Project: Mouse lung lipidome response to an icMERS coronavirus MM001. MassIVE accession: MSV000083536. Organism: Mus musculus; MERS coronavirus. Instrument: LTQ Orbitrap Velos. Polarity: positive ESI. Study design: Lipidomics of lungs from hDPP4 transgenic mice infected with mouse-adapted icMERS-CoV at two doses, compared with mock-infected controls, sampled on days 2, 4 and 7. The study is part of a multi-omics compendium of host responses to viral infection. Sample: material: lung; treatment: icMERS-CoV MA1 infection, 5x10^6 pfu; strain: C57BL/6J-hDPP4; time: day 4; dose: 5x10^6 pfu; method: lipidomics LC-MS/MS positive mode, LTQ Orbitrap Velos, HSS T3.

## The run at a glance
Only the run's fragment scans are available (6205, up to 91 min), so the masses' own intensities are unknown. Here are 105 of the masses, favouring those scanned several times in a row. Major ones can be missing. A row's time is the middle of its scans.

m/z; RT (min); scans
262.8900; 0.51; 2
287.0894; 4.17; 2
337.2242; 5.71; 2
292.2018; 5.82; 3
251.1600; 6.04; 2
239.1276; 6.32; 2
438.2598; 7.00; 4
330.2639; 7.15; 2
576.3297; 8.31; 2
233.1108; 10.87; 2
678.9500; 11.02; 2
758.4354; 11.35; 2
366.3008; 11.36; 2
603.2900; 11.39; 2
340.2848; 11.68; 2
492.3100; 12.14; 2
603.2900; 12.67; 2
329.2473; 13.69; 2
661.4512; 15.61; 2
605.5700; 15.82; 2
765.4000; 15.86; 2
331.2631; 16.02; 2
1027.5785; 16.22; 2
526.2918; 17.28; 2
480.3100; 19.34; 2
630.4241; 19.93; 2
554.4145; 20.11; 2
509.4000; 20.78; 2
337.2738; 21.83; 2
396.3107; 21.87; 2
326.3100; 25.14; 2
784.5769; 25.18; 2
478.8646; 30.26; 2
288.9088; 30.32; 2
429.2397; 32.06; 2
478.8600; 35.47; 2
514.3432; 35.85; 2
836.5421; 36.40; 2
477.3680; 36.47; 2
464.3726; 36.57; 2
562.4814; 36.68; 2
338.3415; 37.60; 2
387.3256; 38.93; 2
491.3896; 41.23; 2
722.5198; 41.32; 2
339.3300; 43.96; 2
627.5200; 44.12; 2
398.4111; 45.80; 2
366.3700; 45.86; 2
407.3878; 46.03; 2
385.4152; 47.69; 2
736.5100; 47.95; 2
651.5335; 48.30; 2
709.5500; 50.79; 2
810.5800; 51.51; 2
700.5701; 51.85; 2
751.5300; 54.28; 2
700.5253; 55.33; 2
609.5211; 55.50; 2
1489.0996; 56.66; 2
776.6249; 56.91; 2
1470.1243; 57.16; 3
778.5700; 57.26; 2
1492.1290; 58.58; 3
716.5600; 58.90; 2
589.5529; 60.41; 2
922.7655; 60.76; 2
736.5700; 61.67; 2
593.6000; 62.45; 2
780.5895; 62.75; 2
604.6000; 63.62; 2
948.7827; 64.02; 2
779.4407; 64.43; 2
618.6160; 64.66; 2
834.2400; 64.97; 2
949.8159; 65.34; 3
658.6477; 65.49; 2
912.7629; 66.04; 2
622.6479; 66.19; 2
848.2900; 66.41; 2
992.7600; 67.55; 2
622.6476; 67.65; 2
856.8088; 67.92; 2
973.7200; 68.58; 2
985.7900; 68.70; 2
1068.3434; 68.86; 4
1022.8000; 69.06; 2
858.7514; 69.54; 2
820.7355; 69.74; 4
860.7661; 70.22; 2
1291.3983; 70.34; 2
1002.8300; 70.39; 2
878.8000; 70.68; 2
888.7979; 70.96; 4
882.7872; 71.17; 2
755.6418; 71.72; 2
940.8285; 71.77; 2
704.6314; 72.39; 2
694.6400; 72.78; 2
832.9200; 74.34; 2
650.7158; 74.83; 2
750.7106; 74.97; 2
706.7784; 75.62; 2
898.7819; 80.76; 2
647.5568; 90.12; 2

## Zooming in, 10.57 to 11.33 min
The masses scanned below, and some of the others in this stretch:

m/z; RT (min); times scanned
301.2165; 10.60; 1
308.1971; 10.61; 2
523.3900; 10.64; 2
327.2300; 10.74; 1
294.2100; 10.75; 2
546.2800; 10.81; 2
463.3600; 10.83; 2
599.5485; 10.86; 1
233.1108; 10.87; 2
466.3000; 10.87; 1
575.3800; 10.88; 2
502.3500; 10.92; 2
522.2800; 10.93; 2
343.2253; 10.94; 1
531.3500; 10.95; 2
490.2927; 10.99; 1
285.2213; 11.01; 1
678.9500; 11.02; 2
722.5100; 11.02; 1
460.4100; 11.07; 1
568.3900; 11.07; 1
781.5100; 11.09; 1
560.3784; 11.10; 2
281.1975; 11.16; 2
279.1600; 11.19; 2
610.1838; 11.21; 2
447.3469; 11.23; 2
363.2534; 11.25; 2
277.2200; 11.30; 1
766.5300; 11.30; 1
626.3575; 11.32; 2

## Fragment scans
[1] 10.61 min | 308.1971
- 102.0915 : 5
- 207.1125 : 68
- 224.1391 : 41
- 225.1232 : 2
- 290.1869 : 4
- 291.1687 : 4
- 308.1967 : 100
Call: Ion C16H26N3O3+, likely [M+H]+ of C16H25N3O3; structure open.
Fragment ions: 102.0915 C5H12NO+; 207.1125 C11H15N2O2+; 224.1391 C11H18N3O2+; 290.1869 C16H24N3O2+; 291.1687 C16H23N2O3+; 308.1967 C16H26N3O3+ (precursor)

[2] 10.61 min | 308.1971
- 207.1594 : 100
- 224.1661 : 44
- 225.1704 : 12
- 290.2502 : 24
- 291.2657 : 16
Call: Best ion formula, uncertain: C16H26N3O3+. This scan alone may not settle the call.

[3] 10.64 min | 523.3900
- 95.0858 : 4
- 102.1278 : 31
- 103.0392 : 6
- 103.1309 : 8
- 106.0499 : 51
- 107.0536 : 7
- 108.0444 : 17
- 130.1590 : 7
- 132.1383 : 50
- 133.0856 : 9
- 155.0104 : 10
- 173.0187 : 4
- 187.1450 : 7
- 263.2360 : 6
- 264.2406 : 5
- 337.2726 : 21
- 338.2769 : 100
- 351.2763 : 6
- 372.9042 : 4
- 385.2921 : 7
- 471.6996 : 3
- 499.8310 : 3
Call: Low-mass fragments fit 132.1383 C7H18NO+, 130.1590 C8H20N+, 106.0499 C3H8NO3+, 103.0392 C4H7O3+, 102.1278 C6H16N+. No confident formula. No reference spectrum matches.

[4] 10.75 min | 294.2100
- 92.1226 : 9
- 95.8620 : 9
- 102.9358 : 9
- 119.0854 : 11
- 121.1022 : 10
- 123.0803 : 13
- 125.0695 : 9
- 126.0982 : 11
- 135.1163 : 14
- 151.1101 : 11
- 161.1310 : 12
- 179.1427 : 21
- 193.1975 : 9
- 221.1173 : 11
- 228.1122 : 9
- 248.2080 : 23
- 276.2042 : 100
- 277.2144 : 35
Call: No confident formula. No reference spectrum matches.

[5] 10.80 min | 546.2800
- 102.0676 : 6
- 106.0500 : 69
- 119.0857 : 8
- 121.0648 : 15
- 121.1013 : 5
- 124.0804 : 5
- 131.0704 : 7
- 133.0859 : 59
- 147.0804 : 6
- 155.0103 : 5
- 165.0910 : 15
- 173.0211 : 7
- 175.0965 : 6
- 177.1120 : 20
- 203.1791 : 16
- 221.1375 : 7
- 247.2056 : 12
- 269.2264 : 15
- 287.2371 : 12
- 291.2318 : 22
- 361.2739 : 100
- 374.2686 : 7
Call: Lipid LPS 20:4 (C26H44NO9P, [M+H]+); chains and positions are not fixed.
Fragment ions: 106.0500 C3H8NO3+; 119.0857 C9H11+; 121.0648 C8H9O+; 121.1013 C9H13+; 131.0704 C6H11O3+; 133.0859 C6H13O3+; 147.0804 C10H11O+; 155.0103 C3H8O5P+; 165.0910 C10H13O2+; 173.0211 C3H10O6P+; 175.0965 C8H15O4+; 177.1120 C8H17O4+; 203.1791 C15H23+; 221.1375 C10H21O5+; 247.2056 C17H27O+; 269.2264 C20H29+; 287.2371 C20H31O+; 291.2318 C19H31O2+; 361.2739 C23H37O3+; 374.2686 C23H36NO3+

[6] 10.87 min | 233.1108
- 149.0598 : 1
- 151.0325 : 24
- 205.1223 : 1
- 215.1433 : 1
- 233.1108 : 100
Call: [M+H]+ of C13H16N2S; a weak lead is N-Cyclohexyl-1,3-benzothiazol-2-amine, c1ccc2sc(NC3CCCCC3)nc2c1 or something close to it.
Fragment ions: 151.0325 C7H7N2S+; 233.1108 C13H17N2S+ (precursor)
Ranked candidates for C13H16N2S [M+H]+: 0.43 N-Cyclohexyl-1,3-benzothiazol-2-amine, c1ccc2sc(NC3CCCCC3)nc2c1; 0.57 none of these

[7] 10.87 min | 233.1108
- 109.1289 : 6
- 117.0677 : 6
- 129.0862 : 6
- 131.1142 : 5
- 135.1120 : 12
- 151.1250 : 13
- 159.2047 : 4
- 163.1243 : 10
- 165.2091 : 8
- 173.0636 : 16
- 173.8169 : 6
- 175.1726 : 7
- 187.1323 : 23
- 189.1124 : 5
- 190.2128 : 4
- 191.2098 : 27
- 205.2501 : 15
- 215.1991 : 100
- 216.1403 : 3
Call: Best ion formula, uncertain: C13H17N2S+. This scan alone may not settle the call. Some main peaks are unassigned, so the spectrum may be mixed.

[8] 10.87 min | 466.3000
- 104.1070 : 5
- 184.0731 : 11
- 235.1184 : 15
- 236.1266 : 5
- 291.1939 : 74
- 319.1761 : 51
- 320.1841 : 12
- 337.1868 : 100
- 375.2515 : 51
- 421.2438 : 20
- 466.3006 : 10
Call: Mass differences fit C2H7N to 421.2438. Low-mass fragments fit 104.1070 C5H14NO+. No confident formula. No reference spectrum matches.

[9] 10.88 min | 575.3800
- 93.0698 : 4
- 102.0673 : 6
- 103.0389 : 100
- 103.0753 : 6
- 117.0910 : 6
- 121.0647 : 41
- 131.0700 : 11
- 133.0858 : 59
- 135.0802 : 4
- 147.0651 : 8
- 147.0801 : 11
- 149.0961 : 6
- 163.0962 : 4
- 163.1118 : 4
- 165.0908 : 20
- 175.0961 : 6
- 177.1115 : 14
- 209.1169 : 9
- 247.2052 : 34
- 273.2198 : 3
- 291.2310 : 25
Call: Low-mass fragments fit 103.0389 C4H7O3+. Tentative formulas, best first: C30H55O10+, score 0.21. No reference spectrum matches.

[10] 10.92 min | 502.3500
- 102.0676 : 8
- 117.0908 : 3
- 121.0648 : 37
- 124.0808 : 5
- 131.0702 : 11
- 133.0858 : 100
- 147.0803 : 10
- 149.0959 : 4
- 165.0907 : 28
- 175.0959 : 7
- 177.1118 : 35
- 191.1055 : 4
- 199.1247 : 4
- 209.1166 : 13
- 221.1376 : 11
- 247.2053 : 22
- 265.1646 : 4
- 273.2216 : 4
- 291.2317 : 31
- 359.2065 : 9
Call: Tentative formulas, best first: C30H48NO5+, score 0.48. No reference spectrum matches.

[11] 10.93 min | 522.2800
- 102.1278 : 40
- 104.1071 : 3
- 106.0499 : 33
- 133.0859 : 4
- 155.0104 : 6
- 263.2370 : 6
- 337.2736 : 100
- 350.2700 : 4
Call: Level 3: related to LPS 18:0, with -H4 (-4.0313 Da). Likely C24H44NO9P, observed as [M+H]+. Treat the relationship as a lead only.
Fragment ions: 104.1071 C5H14NO+; 106.0499 C3H8NO3+; 133.0859 C6H13O3+; 155.0104 C3H8O5P+; 263.2370 C18H31O+; 337.2736 C21H37O3+; 350.2700 C21H36NO3+

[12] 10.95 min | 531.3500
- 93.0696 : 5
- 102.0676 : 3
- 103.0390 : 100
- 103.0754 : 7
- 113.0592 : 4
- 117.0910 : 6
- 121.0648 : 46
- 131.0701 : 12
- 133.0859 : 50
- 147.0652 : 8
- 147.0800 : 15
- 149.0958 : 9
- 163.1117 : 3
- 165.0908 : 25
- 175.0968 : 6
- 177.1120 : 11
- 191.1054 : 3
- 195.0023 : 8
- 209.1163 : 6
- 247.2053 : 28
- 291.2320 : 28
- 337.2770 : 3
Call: Low-mass fragments fit 103.0390 C4H7O3+. Tentative formulas, best first: C28H51O9+, score 0.49; C32H51O4S+, score 0.17. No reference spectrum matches.

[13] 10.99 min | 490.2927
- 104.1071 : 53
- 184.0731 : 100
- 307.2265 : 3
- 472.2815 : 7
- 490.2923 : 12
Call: [M+H]+ of LPC 16:3, C24H44NO7P (rule-based lipid annotation). The chain is known only by its carbons and double bonds.
Fragment ions: 104.1071 C5H14NO+; 184.0731 C5H15NO4P+; 472.2815 C24H43NO6P+; 490.2923 C24H45NO7P+ (precursor)

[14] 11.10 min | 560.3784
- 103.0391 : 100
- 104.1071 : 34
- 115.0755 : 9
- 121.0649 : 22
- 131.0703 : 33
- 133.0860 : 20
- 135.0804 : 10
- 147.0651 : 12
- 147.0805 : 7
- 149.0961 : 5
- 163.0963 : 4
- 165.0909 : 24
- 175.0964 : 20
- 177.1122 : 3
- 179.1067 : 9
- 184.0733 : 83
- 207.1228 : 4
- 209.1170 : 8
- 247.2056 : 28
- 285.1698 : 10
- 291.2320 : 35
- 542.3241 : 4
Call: Low-mass fragments fit 104.1071 C5H14NO+, 103.0391 C4H7O3+. Often a marker: 104.1071 (choline); isomers are possible. No confident formula. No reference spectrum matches.

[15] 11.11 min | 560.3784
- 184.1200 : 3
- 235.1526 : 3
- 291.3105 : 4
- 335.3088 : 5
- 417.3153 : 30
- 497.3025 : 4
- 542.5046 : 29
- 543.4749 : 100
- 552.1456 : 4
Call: Best ion formula, uncertain: C29H54NO9+. This scan alone may not settle the call. Some main peaks are unassigned, so the spectrum may be mixed.

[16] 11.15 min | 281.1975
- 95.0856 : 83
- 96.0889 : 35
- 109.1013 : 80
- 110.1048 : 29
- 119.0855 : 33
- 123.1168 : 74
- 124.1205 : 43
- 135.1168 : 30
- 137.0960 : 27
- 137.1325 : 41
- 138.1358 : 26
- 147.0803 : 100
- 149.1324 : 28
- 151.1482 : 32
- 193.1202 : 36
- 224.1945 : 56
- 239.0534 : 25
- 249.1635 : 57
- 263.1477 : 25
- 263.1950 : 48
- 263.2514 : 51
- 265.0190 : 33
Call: Low-mass fragments fit 151.1482 C11H19+, 149.1324 C11H17+, 137.1325 C10H17+, 135.1168 C10H15+, 123.1168 C9H15+, 119.0855 C9H11+, 109.1013 C8H13+, 95.0856 C7H11+. No confident formula. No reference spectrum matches.

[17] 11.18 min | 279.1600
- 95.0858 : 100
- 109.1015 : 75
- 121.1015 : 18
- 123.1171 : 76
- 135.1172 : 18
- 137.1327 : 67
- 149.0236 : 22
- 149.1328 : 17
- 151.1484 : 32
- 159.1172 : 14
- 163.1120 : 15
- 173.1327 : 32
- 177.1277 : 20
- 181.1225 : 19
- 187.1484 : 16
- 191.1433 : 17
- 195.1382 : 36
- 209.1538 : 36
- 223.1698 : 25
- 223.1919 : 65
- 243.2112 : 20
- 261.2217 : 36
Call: Low-mass fragments fit 173.1327 C13H17+, 159.1172 C12H15+, 151.1484 C11H19+, 149.1328 C11H17+, 137.1327 C10H17+, 135.1172 C10H15+, 123.1171 C9H15+, 121.1015 C9H13+, 109.1015 C8H13+, 95.0858 C7H11+. Tentative formulas, best first: C16H23O4+, score 0.25. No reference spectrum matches.

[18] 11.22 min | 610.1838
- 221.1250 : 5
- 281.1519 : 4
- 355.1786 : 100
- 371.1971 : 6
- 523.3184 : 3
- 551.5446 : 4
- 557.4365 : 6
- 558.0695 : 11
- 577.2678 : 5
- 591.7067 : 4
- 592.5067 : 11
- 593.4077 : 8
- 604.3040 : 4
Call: Likely siloxane background ion. This scan alone may not settle the call.

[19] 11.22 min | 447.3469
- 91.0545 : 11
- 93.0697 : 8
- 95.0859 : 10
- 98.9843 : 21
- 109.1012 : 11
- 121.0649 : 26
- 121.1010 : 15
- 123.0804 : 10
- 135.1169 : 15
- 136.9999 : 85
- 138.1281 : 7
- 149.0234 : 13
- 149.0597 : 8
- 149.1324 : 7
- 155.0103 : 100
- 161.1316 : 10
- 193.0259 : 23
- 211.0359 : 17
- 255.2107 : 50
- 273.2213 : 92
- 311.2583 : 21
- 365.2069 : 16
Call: Best ion formula, uncertain: C28H47O4+.
Fragment ions: 91.0545 C7H7+; 93.0697 C7H9+; 95.0859 C7H11+; 109.1012 C8H13+; 121.0649 C8H9O+; 121.1010 C9H13+; 123.0804 C8H11O+; 135.1169 C10H15+; 149.0234 C8H5O3+; 149.0597 C9H9O2+; 149.1324 C11H17+; 161.1316 C12H17+; 255.2107 C19H27+; 273.2213 C19H29O+; 311.2583 C19H35O3+

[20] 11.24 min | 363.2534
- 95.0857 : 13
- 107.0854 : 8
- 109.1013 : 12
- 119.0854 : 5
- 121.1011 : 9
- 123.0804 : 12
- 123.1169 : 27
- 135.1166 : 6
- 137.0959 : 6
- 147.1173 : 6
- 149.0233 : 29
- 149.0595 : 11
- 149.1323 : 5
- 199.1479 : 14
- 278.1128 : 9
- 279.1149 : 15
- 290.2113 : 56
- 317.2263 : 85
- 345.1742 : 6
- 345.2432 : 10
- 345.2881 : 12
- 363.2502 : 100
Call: Best ion formula, uncertain: C22H35O4+.

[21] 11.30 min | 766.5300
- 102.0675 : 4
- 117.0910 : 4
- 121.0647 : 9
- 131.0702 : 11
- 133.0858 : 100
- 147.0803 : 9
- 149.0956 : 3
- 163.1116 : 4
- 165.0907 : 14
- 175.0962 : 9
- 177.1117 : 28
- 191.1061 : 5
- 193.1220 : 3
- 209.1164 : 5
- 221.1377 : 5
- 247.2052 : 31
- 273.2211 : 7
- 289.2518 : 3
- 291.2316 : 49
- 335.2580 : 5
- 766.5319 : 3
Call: [M+NH4]+ of C39H72O13; a weak lead is CCCCCCCCCc1ccc(OCCOCCOCCOCCOCCOCCOCCOCCOCCOCCOCCOCCO)cc1 or something close to it.
Fragment ions: 117.0910 C6H13O2+; 121.0647 C8H9O+; 131.0702 C6H11O3+; 133.0858 C6H13O3+; 147.0803 C10H11O+; 165.0907 C10H13O2+; 175.0962 C8H15O4+; 177.1117 C8H17O4+; 191.1061 C12H15O2+; 209.1164 C12H17O3+; 221.1377 C10H21O5+; 247.2052 C17H27O+; 273.2211 C19H29O+; 291.2316 C19H31O2+; 335.2580 C21H35O3+; 766.5319 C39H76NO13+ (precursor)
Ranked candidates for C39H72O13 [M+NH4]+: 0.20 CCCCCCCCCc1ccc(OCCOCCOCCOCCOCCOCCOCCOCCOCCOCCOCCOCCO)cc1; 0.04 CCC(C)CCC(CC)c1ccc(OCCOCCOCCOCCOCCOCCOCCOCCOCCOCCOCCOCCO)cc1; 0.03 CCCCCCC(C)(C)c1ccc(OCCOCCOCCOCCOCCOCCOCCOCCOCCOCCOCCOCCO)cc1; 0.73 none of these

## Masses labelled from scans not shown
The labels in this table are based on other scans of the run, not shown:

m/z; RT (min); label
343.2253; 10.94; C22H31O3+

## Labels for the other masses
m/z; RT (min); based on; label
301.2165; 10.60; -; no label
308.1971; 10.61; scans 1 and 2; probably C16H25N3O3 [M+H]+
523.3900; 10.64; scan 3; no label
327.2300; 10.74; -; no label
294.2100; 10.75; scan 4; no label
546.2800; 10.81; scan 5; LPS 20:4, C26H44NO9P [M+H]+
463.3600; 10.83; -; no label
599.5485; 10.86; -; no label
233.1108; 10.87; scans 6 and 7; tentatively N-Cyclohexyl-1,3-benzothiazol-2-amine or an isomer, C13H16N2S [M+H]+, usually a lab contaminant
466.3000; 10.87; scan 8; no label
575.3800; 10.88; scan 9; no label
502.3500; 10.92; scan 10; no label
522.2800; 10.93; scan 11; probably C24H44NO9P [M+H]+
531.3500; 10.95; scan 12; no label
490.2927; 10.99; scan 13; LPC 16:3, C24H44NO7P [M+H]+
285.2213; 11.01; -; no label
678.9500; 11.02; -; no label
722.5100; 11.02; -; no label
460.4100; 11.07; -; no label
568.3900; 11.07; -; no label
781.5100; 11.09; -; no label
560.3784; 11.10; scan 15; tentatively C29H54NO9+ (the spectrum may be mixed)
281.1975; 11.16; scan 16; no label
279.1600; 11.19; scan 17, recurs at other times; no label (perhaps background, or a peak's tail)
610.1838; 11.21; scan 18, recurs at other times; probably a siloxane background ion (perhaps background, or a peak's tail)
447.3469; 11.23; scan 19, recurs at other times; tentatively C28H47O4+ (perhaps background, or a peak's tail)
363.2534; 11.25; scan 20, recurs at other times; tentatively C22H35O4+ (perhaps background, or a peak's tail)
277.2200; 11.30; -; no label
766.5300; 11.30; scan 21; tentatively CCCCCCCCCc1ccc(OCCOCCOCCOCCOCCOCCOCCOCCOCCOCCOCCOCCO)cc1 or an isomer, C39H72O13 [M+NH4]+, usually a lab contaminant
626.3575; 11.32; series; probably a PEG-type polymer or detergent, one of a series with steps of C2H4O